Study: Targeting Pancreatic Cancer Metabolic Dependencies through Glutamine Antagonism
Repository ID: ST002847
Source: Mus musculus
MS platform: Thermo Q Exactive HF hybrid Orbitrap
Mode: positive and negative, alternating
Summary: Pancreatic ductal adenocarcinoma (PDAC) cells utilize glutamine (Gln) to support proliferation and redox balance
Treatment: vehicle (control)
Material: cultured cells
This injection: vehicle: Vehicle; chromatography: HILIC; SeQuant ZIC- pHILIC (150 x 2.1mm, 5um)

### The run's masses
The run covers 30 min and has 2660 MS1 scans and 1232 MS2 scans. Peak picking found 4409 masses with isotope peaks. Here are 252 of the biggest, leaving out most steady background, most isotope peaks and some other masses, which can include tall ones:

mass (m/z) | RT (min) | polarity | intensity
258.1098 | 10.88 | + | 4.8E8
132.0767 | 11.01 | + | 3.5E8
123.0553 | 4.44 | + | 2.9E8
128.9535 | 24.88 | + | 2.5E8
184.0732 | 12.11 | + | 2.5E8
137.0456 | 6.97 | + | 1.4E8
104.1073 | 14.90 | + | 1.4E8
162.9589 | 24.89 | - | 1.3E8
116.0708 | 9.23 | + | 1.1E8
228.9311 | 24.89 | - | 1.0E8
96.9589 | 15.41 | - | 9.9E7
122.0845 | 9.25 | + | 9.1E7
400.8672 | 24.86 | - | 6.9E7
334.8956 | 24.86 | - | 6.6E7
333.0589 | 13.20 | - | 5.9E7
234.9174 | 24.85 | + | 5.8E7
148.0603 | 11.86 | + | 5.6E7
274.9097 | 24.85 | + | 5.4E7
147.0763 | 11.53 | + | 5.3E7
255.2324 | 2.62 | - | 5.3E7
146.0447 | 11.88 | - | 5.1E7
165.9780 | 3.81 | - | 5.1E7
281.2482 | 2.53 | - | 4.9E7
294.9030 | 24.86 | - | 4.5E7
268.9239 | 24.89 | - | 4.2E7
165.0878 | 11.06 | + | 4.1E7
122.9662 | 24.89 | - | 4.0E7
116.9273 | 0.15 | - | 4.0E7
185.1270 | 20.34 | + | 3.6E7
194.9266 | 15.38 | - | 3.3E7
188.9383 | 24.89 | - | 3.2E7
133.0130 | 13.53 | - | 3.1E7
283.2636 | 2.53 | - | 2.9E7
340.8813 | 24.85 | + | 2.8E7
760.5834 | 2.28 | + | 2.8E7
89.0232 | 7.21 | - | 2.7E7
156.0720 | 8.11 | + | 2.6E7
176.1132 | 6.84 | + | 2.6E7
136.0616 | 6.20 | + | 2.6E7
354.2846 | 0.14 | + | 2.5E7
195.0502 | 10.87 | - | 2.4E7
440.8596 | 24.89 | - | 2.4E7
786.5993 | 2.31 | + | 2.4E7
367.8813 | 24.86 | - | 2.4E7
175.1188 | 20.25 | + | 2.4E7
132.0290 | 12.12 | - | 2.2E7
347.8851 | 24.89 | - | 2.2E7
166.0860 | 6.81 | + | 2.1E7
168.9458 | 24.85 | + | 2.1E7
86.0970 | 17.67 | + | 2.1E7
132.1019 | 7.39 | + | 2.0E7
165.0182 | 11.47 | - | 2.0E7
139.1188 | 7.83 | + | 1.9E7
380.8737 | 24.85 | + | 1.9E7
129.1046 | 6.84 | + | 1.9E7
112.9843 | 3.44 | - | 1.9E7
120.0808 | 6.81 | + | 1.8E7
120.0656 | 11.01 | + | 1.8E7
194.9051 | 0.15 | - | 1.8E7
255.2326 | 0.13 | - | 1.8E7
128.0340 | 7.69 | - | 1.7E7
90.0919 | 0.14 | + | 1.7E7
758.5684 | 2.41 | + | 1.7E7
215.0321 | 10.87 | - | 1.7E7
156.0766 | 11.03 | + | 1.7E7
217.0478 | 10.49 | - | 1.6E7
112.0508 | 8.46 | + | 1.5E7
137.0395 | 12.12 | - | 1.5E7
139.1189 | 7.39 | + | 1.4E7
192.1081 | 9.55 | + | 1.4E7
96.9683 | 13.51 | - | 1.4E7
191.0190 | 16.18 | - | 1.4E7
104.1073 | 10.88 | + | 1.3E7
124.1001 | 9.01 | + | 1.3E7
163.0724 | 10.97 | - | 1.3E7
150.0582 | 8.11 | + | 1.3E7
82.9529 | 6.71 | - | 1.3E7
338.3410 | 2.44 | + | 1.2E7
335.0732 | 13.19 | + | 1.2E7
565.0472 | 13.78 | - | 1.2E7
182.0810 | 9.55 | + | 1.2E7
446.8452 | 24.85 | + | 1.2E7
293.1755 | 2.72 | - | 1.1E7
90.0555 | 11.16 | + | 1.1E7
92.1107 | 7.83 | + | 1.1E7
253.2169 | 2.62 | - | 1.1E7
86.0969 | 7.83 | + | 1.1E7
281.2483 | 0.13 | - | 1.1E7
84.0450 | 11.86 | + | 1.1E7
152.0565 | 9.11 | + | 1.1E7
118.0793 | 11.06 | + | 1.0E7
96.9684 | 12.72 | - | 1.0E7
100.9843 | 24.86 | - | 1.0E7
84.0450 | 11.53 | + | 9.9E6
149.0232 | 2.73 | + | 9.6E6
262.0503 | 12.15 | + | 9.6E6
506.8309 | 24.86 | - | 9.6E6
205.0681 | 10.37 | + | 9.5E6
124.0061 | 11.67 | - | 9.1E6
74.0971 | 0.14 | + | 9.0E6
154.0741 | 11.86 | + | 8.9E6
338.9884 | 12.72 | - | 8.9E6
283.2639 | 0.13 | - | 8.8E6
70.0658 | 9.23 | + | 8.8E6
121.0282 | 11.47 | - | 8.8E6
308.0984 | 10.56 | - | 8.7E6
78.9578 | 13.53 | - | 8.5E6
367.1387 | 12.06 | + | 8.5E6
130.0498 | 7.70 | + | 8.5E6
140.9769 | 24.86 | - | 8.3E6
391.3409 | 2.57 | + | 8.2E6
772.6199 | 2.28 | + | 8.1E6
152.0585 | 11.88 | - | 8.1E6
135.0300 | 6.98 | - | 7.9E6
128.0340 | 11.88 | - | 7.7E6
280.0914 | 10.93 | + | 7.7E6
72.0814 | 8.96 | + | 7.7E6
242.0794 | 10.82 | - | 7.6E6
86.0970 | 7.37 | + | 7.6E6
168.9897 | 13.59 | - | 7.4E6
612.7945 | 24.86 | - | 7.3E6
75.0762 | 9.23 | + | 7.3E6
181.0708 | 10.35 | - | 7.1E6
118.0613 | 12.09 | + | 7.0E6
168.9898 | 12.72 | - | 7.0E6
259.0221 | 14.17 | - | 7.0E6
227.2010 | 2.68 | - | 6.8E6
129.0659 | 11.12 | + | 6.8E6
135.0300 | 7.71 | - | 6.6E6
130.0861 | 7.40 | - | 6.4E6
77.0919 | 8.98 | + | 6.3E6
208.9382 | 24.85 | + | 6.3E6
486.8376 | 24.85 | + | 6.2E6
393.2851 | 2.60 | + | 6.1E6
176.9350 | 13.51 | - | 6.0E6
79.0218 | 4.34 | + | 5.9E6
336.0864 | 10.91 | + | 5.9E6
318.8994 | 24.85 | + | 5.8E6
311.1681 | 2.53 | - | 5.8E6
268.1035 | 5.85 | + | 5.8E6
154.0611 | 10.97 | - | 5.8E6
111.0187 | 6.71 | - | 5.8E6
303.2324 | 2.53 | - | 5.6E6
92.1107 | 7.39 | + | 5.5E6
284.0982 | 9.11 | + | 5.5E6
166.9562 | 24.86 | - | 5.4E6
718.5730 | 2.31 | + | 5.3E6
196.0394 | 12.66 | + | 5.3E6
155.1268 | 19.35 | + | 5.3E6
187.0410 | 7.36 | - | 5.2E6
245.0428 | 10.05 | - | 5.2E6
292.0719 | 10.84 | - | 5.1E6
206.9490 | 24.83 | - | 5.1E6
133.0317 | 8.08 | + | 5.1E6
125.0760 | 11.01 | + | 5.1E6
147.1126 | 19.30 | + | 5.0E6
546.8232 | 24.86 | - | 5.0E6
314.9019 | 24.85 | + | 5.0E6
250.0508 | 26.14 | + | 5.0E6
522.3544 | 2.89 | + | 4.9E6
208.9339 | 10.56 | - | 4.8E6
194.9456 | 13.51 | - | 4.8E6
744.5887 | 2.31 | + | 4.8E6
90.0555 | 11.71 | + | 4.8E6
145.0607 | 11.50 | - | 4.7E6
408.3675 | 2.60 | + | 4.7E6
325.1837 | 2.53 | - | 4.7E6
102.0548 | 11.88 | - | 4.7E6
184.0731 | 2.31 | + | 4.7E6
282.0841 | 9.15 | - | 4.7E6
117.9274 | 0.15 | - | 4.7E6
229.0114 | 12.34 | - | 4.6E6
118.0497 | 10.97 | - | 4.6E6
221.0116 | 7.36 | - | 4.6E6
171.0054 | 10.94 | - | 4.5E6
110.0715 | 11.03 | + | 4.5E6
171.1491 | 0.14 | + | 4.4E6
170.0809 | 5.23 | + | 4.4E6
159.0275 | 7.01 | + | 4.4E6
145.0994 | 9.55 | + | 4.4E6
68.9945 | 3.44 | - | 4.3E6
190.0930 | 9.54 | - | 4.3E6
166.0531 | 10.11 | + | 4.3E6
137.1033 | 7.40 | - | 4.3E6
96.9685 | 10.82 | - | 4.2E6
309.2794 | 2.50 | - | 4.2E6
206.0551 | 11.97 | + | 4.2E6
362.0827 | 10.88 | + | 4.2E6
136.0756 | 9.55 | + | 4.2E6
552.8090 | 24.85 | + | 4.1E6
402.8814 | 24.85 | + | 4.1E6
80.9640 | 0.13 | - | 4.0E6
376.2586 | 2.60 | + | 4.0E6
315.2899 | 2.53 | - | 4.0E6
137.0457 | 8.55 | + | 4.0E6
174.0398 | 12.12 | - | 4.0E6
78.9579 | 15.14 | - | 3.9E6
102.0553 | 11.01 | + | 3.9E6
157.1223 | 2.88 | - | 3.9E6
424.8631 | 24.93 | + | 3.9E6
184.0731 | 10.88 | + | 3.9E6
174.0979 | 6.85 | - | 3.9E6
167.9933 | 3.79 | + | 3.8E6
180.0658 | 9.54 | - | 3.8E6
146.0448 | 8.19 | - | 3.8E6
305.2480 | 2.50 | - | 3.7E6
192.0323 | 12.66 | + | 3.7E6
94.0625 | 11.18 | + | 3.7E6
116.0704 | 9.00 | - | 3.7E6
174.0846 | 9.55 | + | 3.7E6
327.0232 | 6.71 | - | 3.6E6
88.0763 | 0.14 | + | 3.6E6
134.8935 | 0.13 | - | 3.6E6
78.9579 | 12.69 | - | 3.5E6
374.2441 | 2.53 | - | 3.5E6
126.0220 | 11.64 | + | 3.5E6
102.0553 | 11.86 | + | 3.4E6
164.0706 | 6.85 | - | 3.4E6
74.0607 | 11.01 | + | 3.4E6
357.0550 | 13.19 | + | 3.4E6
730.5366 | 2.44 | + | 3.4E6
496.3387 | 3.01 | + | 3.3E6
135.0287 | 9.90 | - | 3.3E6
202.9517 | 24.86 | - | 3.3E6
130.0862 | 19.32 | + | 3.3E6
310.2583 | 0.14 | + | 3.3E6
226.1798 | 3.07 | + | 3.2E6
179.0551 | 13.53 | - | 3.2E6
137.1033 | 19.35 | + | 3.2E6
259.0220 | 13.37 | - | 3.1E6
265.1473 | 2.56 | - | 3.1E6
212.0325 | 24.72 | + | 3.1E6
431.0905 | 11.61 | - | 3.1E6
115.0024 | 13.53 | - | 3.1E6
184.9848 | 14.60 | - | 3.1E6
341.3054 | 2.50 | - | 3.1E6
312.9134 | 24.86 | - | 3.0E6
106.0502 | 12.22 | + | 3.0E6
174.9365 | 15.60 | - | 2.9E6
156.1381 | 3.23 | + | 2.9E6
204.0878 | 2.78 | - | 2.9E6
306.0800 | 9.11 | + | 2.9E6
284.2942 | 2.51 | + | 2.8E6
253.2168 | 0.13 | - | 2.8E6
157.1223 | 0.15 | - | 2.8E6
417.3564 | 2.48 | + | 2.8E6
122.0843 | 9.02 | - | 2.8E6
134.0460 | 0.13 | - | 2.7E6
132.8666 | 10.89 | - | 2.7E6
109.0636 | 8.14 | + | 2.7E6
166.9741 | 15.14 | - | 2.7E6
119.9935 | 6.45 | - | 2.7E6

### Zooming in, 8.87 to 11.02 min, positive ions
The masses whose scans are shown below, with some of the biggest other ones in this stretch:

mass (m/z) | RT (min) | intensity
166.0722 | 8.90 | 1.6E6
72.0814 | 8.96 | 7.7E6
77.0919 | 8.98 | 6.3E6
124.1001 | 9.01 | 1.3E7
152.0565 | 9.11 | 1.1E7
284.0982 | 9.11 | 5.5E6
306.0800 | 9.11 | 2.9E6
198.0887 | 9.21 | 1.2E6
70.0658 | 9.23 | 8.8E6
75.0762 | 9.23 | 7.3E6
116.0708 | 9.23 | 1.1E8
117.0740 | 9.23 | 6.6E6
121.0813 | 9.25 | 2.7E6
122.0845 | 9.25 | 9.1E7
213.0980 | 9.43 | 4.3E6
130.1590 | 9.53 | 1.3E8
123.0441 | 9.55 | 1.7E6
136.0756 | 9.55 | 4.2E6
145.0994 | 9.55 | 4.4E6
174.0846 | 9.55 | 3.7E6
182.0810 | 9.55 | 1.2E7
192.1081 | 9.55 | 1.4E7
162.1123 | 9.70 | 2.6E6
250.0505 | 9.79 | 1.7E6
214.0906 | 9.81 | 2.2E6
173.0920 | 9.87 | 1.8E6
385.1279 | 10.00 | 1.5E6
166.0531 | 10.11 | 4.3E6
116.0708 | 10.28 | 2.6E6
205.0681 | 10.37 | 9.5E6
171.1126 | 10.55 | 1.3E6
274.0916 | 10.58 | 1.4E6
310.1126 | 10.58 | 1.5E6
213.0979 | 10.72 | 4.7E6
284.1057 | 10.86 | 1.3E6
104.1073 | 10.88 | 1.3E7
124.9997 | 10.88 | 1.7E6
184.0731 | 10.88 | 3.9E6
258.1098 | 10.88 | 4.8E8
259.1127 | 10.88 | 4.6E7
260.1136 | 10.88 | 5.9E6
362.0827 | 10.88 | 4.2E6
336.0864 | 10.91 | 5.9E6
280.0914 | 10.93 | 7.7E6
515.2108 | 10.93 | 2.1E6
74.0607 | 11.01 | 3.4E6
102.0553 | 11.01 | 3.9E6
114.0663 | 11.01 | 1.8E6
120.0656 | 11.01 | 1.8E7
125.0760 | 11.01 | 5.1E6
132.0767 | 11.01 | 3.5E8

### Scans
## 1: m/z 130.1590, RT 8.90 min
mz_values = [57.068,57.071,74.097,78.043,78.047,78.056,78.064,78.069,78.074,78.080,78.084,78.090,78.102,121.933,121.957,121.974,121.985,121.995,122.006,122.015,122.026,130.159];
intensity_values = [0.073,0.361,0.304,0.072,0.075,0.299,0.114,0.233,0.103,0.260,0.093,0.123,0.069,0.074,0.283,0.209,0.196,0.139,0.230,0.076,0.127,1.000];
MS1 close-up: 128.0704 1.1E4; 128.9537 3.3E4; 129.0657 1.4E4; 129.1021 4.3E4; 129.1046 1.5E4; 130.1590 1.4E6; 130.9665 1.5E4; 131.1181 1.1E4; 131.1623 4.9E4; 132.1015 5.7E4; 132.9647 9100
Best ion formula, uncertain: C8H20N+. A better scan would help confirm this. Some main peaks are unassigned, so the spectrum may be mixed.

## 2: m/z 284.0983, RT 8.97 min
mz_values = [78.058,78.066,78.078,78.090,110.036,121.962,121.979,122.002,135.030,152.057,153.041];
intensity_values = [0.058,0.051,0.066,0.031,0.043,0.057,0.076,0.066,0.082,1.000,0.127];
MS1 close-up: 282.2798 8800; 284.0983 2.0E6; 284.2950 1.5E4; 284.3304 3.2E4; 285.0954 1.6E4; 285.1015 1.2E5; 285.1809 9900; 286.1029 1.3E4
Likely formula C10H13N5O5 ([M+H]+, ion C10H14N5O5+). Estimated probability 0.96. Likely class: Purine nucleosides.
Peak assignments: 110.036: C4H4N3O+; 153.041: C5H5N4O2+
Candidates for C10H13N5O5 [M+H]+, with the chance of each: Guanosine, Nc1nc2c(ncn2C2OC(CO)C(O)C2O)c(=O)[nH]1: 41%; something else: 59%

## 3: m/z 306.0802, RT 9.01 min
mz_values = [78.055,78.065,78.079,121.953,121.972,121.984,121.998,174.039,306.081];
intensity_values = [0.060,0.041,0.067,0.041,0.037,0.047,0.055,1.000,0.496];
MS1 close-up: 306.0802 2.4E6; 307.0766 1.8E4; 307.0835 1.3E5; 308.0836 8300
Comes out with scan 2, and the two masses fit one molecule, C10H13N5O5, as [M+H]+ there and [M+Na]+ here. That would make the ion C10H13N5NaO5+.
Peak assignments: 78.055: C2H8NO2+; 306.081: C10H13N5NaO5+ precursor

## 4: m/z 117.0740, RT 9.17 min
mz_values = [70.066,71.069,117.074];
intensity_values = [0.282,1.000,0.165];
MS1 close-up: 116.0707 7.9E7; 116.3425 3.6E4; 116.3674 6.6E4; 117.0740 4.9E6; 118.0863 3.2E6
Losses from the precursor: CH2O2 to 71.069. No confident formula. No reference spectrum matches.

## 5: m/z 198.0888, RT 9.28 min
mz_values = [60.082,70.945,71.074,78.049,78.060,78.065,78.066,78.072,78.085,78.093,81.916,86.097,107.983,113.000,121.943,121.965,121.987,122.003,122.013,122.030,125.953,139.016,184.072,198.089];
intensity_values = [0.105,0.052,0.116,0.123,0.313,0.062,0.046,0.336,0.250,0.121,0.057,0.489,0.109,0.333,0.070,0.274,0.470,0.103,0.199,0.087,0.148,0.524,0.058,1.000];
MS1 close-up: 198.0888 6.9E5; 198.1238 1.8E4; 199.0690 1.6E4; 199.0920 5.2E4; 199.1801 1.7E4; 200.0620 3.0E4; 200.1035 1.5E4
Best ion formula, uncertain: C6H17NO4P+. This spectrum alone may not be enough to confirm it.

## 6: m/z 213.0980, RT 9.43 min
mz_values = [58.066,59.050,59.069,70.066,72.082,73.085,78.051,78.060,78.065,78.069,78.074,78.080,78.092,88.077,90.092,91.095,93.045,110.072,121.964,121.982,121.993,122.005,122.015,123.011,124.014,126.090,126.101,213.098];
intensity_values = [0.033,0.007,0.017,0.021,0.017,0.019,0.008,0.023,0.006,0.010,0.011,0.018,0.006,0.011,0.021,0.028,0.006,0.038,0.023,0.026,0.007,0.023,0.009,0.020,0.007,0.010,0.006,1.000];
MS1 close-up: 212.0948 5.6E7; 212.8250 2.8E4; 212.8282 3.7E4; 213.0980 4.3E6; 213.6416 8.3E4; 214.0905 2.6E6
Ion formula C7H18NO4S+; adduct and structure open. What was isolated is the M+1 isotope of that ion.

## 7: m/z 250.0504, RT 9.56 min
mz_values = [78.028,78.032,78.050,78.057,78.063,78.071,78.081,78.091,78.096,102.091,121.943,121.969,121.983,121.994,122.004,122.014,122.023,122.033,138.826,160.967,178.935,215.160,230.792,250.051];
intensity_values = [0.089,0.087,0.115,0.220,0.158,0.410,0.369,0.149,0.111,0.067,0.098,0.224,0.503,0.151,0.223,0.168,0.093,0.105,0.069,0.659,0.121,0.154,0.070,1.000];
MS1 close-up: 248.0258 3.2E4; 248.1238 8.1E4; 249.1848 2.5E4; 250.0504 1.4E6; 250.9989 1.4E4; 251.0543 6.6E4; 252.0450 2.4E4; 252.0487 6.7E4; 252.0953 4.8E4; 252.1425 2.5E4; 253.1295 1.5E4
Likely inorganic or metal-containing ion. A better scan would help confirm this. Estimated probability 0.78.

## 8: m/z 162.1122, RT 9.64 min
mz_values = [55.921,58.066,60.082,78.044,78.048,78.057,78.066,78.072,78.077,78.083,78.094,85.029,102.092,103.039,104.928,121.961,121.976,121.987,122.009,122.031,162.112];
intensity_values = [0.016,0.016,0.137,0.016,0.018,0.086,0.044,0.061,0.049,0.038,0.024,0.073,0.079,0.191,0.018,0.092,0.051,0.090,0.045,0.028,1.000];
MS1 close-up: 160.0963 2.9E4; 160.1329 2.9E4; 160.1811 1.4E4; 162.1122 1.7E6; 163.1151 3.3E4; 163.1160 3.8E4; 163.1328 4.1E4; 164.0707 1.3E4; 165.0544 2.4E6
Ion formula C7H16NO3+; adduct and structure open.

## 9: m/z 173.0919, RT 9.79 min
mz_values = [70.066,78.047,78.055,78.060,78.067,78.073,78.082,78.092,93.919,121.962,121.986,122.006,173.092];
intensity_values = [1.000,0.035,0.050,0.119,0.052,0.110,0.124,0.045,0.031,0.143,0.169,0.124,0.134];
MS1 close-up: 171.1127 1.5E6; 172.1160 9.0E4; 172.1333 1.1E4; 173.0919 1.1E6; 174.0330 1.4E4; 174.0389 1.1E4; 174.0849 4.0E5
Likely formula C7H12N2O3 ([M+H]+, ion C7H13N2O3+). Estimated probability 0.71. Likely class: Carboxylic acids and derivatives. A better scan would help confirm this.
Peak assignments: 70.066: C4H8N+; 78.055: C2H8NO2+ loss of C5H5NO; 173.092: C7H13N2O3+ precursor
Candidates for C7H12N2O3 [M+H]+, with the chance of each: H-pro-gly-oh, O=C(O)CNC(=O)C1CCCN1: 9%; Glycyl-L-proline, NCC(=O)N1CCCC1C(=O)O: 3%; something else: 88%

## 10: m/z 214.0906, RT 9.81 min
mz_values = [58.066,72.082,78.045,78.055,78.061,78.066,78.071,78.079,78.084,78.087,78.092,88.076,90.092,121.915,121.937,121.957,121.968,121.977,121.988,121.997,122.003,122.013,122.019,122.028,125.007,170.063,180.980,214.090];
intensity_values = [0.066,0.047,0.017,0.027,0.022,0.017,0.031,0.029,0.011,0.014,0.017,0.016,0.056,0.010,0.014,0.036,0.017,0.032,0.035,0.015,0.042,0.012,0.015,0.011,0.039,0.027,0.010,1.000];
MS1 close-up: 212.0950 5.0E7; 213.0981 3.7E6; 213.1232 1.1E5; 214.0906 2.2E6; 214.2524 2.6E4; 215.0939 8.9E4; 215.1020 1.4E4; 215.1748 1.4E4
By mass alone: 90.092 C4H12NO+, 88.076 C4H10NO+, 78.055 C2H8NO2+, 72.082 C4H10N+, 58.066 C3H8N+. No confident formula. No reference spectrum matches.

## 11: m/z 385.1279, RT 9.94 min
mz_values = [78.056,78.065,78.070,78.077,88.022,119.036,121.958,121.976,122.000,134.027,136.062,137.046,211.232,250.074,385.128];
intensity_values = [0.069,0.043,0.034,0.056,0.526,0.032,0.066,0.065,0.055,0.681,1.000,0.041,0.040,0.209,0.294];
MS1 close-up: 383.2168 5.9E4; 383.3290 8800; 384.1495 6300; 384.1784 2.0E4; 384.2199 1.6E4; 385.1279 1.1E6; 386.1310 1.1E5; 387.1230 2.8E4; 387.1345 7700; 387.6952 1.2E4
Likely S-adenosylhomocysteine, Nc1ncnc2c1ncn2C1OC(CSCCC(N)C(=O)O)C(O)C1O (C14H20N6O5S, [M+H]+). Estimated probability 0.89. Likely class: 5'-deoxyribonucleosides.
Peak assignments: 78.056: C2H8NO2+; 88.022: C3H6NS+; 134.027: C4H8NO2S+ from *SCCC(N)C(=O)O; 137.046: C5H5N4O+; 385.128: C14H21N6O5S+ precursor
Candidates for C14H20N6O5S [M+H]+, with the chance of each: S-adenosylhomocysteine, Nc1ncnc2c1ncn2C1OC(CSCCC(N)C(=O)O)C(O)C1O: 89%; something else: 11%

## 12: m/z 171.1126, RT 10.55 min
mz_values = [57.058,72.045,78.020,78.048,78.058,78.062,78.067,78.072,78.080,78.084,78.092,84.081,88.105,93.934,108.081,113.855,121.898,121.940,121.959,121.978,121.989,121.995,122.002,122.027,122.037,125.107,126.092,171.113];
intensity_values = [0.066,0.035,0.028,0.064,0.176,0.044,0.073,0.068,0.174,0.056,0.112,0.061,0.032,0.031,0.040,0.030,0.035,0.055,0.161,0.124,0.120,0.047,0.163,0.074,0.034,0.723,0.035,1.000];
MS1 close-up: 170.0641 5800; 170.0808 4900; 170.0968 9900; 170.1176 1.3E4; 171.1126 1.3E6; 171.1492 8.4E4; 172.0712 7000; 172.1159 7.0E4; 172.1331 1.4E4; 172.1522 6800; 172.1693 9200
Likely formula C8H14N2O2 ([M+H]+, ion C8H15N2O2+).

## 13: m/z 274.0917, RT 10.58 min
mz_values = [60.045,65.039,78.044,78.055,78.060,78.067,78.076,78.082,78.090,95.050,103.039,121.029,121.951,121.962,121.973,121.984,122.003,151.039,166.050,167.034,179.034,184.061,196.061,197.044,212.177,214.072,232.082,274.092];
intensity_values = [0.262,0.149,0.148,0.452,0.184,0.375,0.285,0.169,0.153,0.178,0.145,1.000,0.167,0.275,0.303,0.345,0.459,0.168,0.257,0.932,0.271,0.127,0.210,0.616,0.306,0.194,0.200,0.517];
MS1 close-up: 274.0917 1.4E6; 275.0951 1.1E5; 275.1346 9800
Ion formula C11H16NO7+; adduct and structure open. Estimated probability 0.99. Likely class: Carboxylic acids and derivatives. Possibly formed in the source.
Peak assignments: 60.045: C2H6NO+; 65.039: C5H5+; 78.055: C2H8NO2+; 95.050: C6H7O+; 103.039: C4H7O3+; 121.029: C7H5O2+; 151.039: C8H7O3+; 166.050: C8H8NO3+; 167.034: C8H7O4+; 179.034: C9H7O4+; 184.061: C8H10NO4+ loss of C3H6O3; 196.061: C9H10NO4+ loss of C2H6O3; 214.072: C9H12NO5+ loss of C2H4O2; 274.092: C11H16NO7+ precursor

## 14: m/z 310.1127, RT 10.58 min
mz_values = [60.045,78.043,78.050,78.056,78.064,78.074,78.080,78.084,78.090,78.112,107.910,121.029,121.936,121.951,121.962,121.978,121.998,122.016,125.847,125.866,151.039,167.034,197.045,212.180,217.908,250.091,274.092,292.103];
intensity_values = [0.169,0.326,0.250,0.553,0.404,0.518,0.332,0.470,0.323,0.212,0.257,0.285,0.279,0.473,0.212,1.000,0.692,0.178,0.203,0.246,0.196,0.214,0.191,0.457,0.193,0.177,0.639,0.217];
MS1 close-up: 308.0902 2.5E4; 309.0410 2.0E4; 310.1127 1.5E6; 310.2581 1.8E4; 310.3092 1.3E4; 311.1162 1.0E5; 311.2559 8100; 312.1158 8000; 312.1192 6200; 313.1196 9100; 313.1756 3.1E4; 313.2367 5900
Best ion formula, uncertain: C11H20NO9+. Some main peaks are unassigned, so the spectrum may be mixed.

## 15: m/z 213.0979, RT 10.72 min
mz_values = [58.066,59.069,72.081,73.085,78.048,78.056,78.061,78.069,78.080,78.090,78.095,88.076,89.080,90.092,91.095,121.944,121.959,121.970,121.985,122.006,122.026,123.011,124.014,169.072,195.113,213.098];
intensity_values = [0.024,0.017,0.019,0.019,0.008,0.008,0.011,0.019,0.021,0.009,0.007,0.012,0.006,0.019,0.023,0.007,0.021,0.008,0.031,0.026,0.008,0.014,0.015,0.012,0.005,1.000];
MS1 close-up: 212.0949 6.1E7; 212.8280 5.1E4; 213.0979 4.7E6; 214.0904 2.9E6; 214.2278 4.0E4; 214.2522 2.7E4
Ion formula C7H18NO4S+; adduct and structure open. What was isolated is the M+1 isotope of that ion.

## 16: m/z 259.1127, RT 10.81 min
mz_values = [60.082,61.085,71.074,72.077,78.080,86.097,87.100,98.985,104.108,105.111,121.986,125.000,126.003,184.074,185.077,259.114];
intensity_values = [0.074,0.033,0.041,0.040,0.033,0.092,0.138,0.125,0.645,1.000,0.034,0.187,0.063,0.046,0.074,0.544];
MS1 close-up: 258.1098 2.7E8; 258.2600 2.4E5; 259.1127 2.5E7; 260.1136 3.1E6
Ion formula C8H21NO6P+; adduct and structure open. What was isolated is the M+1 isotope of that ion.

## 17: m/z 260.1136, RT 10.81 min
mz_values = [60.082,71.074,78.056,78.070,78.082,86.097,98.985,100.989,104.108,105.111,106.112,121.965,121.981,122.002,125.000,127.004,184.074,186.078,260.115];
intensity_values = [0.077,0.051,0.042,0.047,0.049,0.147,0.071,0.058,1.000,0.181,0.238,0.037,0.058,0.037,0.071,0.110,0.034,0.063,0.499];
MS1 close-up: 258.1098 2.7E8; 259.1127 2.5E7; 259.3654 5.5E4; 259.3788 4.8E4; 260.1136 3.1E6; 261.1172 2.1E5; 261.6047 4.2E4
By mass alone: 104.108 C5H14NO+, 86.097 C5H12N+, 60.082 C3H10N+. Commonly read as 104.108 (choline), though other structures fit. No confident formula. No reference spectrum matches.

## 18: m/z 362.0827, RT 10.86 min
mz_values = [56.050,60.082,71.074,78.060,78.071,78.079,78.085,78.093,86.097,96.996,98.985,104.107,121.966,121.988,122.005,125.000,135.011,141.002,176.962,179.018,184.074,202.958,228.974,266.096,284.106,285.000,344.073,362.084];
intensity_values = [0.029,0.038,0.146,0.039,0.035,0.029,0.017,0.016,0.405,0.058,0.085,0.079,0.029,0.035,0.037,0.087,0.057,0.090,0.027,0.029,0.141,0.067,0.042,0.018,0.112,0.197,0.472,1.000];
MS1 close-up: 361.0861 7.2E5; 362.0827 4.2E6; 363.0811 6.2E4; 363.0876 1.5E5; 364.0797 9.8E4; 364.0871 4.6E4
By mass alone: 104.107 C5H14NO+, 86.097 C5H12N+, 60.082 C3H10N+. Commonly read as 104.107 (choline), though other structures fit. No confident formula. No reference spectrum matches.

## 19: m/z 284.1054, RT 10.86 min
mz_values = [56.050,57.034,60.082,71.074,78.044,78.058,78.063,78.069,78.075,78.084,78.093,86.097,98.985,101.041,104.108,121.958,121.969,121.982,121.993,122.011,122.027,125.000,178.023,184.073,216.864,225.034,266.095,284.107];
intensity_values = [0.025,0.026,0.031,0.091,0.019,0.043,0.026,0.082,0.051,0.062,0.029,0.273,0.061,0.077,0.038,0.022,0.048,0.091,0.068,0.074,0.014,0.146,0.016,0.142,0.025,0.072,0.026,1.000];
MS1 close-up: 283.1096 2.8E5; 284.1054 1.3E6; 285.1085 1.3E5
Losses from the precursor: C3H9N to 225.034. By mass alone: 104.108 C5H14NO+, 86.097 C5H12N+, 57.034 C3H5O+, 56.050 C3H6N+. No confident formula. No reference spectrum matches.

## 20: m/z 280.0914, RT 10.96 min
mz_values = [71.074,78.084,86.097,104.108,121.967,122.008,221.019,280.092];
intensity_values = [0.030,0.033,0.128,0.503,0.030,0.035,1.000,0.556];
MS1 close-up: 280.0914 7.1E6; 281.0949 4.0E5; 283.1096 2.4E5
[M+Na]+ of C8H20NO6P: Glycero-3-phosphocholine, C[N+](C)(C)CCOP(=O)([O-])OCC(O)CO.

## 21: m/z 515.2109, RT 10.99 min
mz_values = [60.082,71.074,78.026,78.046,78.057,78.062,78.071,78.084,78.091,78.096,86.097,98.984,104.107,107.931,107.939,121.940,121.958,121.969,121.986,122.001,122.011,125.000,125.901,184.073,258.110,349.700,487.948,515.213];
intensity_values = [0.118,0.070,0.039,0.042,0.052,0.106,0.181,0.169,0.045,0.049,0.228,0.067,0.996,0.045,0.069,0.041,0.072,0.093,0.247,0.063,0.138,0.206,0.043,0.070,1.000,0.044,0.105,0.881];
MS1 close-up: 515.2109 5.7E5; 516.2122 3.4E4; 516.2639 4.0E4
Elutes with scan 20, and the two masses fit one molecule, C8H20NO6P, as [M+Na]+ there and [2M+H]+ here. That would make the ion C16H41N2O12P2+.
Peak assignments: 60.082: C3H10N+; 86.097: C5H12N+; 98.984: H4O4P+; 104.107: C5H14NO+; 515.213: C16H41N2O12P2+ precursor

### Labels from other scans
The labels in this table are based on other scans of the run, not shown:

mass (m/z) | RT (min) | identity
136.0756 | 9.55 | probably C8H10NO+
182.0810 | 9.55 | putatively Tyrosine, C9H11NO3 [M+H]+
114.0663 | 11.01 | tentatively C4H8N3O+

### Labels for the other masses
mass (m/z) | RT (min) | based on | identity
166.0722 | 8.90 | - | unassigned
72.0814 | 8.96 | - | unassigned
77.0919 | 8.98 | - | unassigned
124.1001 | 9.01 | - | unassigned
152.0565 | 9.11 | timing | probably an in-source fragment of the molecule that gives 284.0982 (C10H13N5O5)
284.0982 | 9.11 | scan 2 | probably C10H13N5O5 [M+H]+
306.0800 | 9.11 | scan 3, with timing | probably [M+Na]+ of the molecule that gives 284.0982 (C10H13N5O5)
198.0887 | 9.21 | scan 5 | tentatively C6H17NO4P+
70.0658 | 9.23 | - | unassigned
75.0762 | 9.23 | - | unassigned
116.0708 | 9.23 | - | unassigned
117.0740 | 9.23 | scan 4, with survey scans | probably an isotope peak of 116.0708
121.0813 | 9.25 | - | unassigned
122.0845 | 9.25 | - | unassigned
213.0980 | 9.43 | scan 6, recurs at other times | perhaps an isotope peak of C7H18NO4S+ (perhaps background, or a peak's tail)
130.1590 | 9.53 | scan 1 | tentatively C8H20N+ (the spectrum may be mixed)
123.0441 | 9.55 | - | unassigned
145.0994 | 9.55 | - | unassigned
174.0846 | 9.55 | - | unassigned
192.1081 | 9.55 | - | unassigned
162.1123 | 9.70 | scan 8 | probably C7H16NO3+
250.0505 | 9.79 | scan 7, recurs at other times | probably an inorganic or metal-containing ion (perhaps background, or a peak's tail)
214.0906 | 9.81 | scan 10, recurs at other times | unassigned (perhaps background, or a peak's tail)
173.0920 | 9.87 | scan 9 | probably C7H12N2O3 [M+H]+
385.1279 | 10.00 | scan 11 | likely S-adenosylhomocysteine, C14H20N6O5S [M+H]+
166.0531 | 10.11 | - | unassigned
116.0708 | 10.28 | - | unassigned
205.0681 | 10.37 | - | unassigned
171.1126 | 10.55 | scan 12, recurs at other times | probably C8H14N2O2 [M+H]+ (perhaps background, or a peak's tail)
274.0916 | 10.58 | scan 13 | C11H16NO7+
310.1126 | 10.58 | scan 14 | tentatively C11H20NO9+ (the spectrum may be mixed)
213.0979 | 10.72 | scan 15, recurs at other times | perhaps an isotope peak of C7H18NO4S+ (perhaps background, or a peak's tail)
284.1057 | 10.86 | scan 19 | unassigned
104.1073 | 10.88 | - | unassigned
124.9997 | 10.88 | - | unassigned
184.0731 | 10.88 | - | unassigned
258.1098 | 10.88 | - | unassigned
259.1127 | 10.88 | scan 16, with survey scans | probably an isotope peak of 258.1098
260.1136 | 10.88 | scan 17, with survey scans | probably an isotope peak of 258.1098
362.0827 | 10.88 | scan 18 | unassigned
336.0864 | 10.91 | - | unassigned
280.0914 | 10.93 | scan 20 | likely Glycero-3-phosphocholine, C8H20NO6P [M+Na]+
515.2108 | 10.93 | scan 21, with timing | probably [2M+H]+ of the molecule that gives 280.0914 (likely Glycero-3-phosphocholine)
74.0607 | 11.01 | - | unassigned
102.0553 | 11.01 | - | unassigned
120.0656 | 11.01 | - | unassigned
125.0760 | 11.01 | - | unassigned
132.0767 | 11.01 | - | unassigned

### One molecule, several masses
- At 9.11 min, 3 masses probably come from one molecule, C10H13N5O5: 284.0982 [M+H]+, 306.0800 [M+Na]+ and 152.0565 fragment.
- At 10.93 min, 2 masses probably come from one molecule, likely Glycero-3-phosphocholine (C8H20NO6P): 280.0914 [M+Na]+ and 515.2108 [2M+H]+.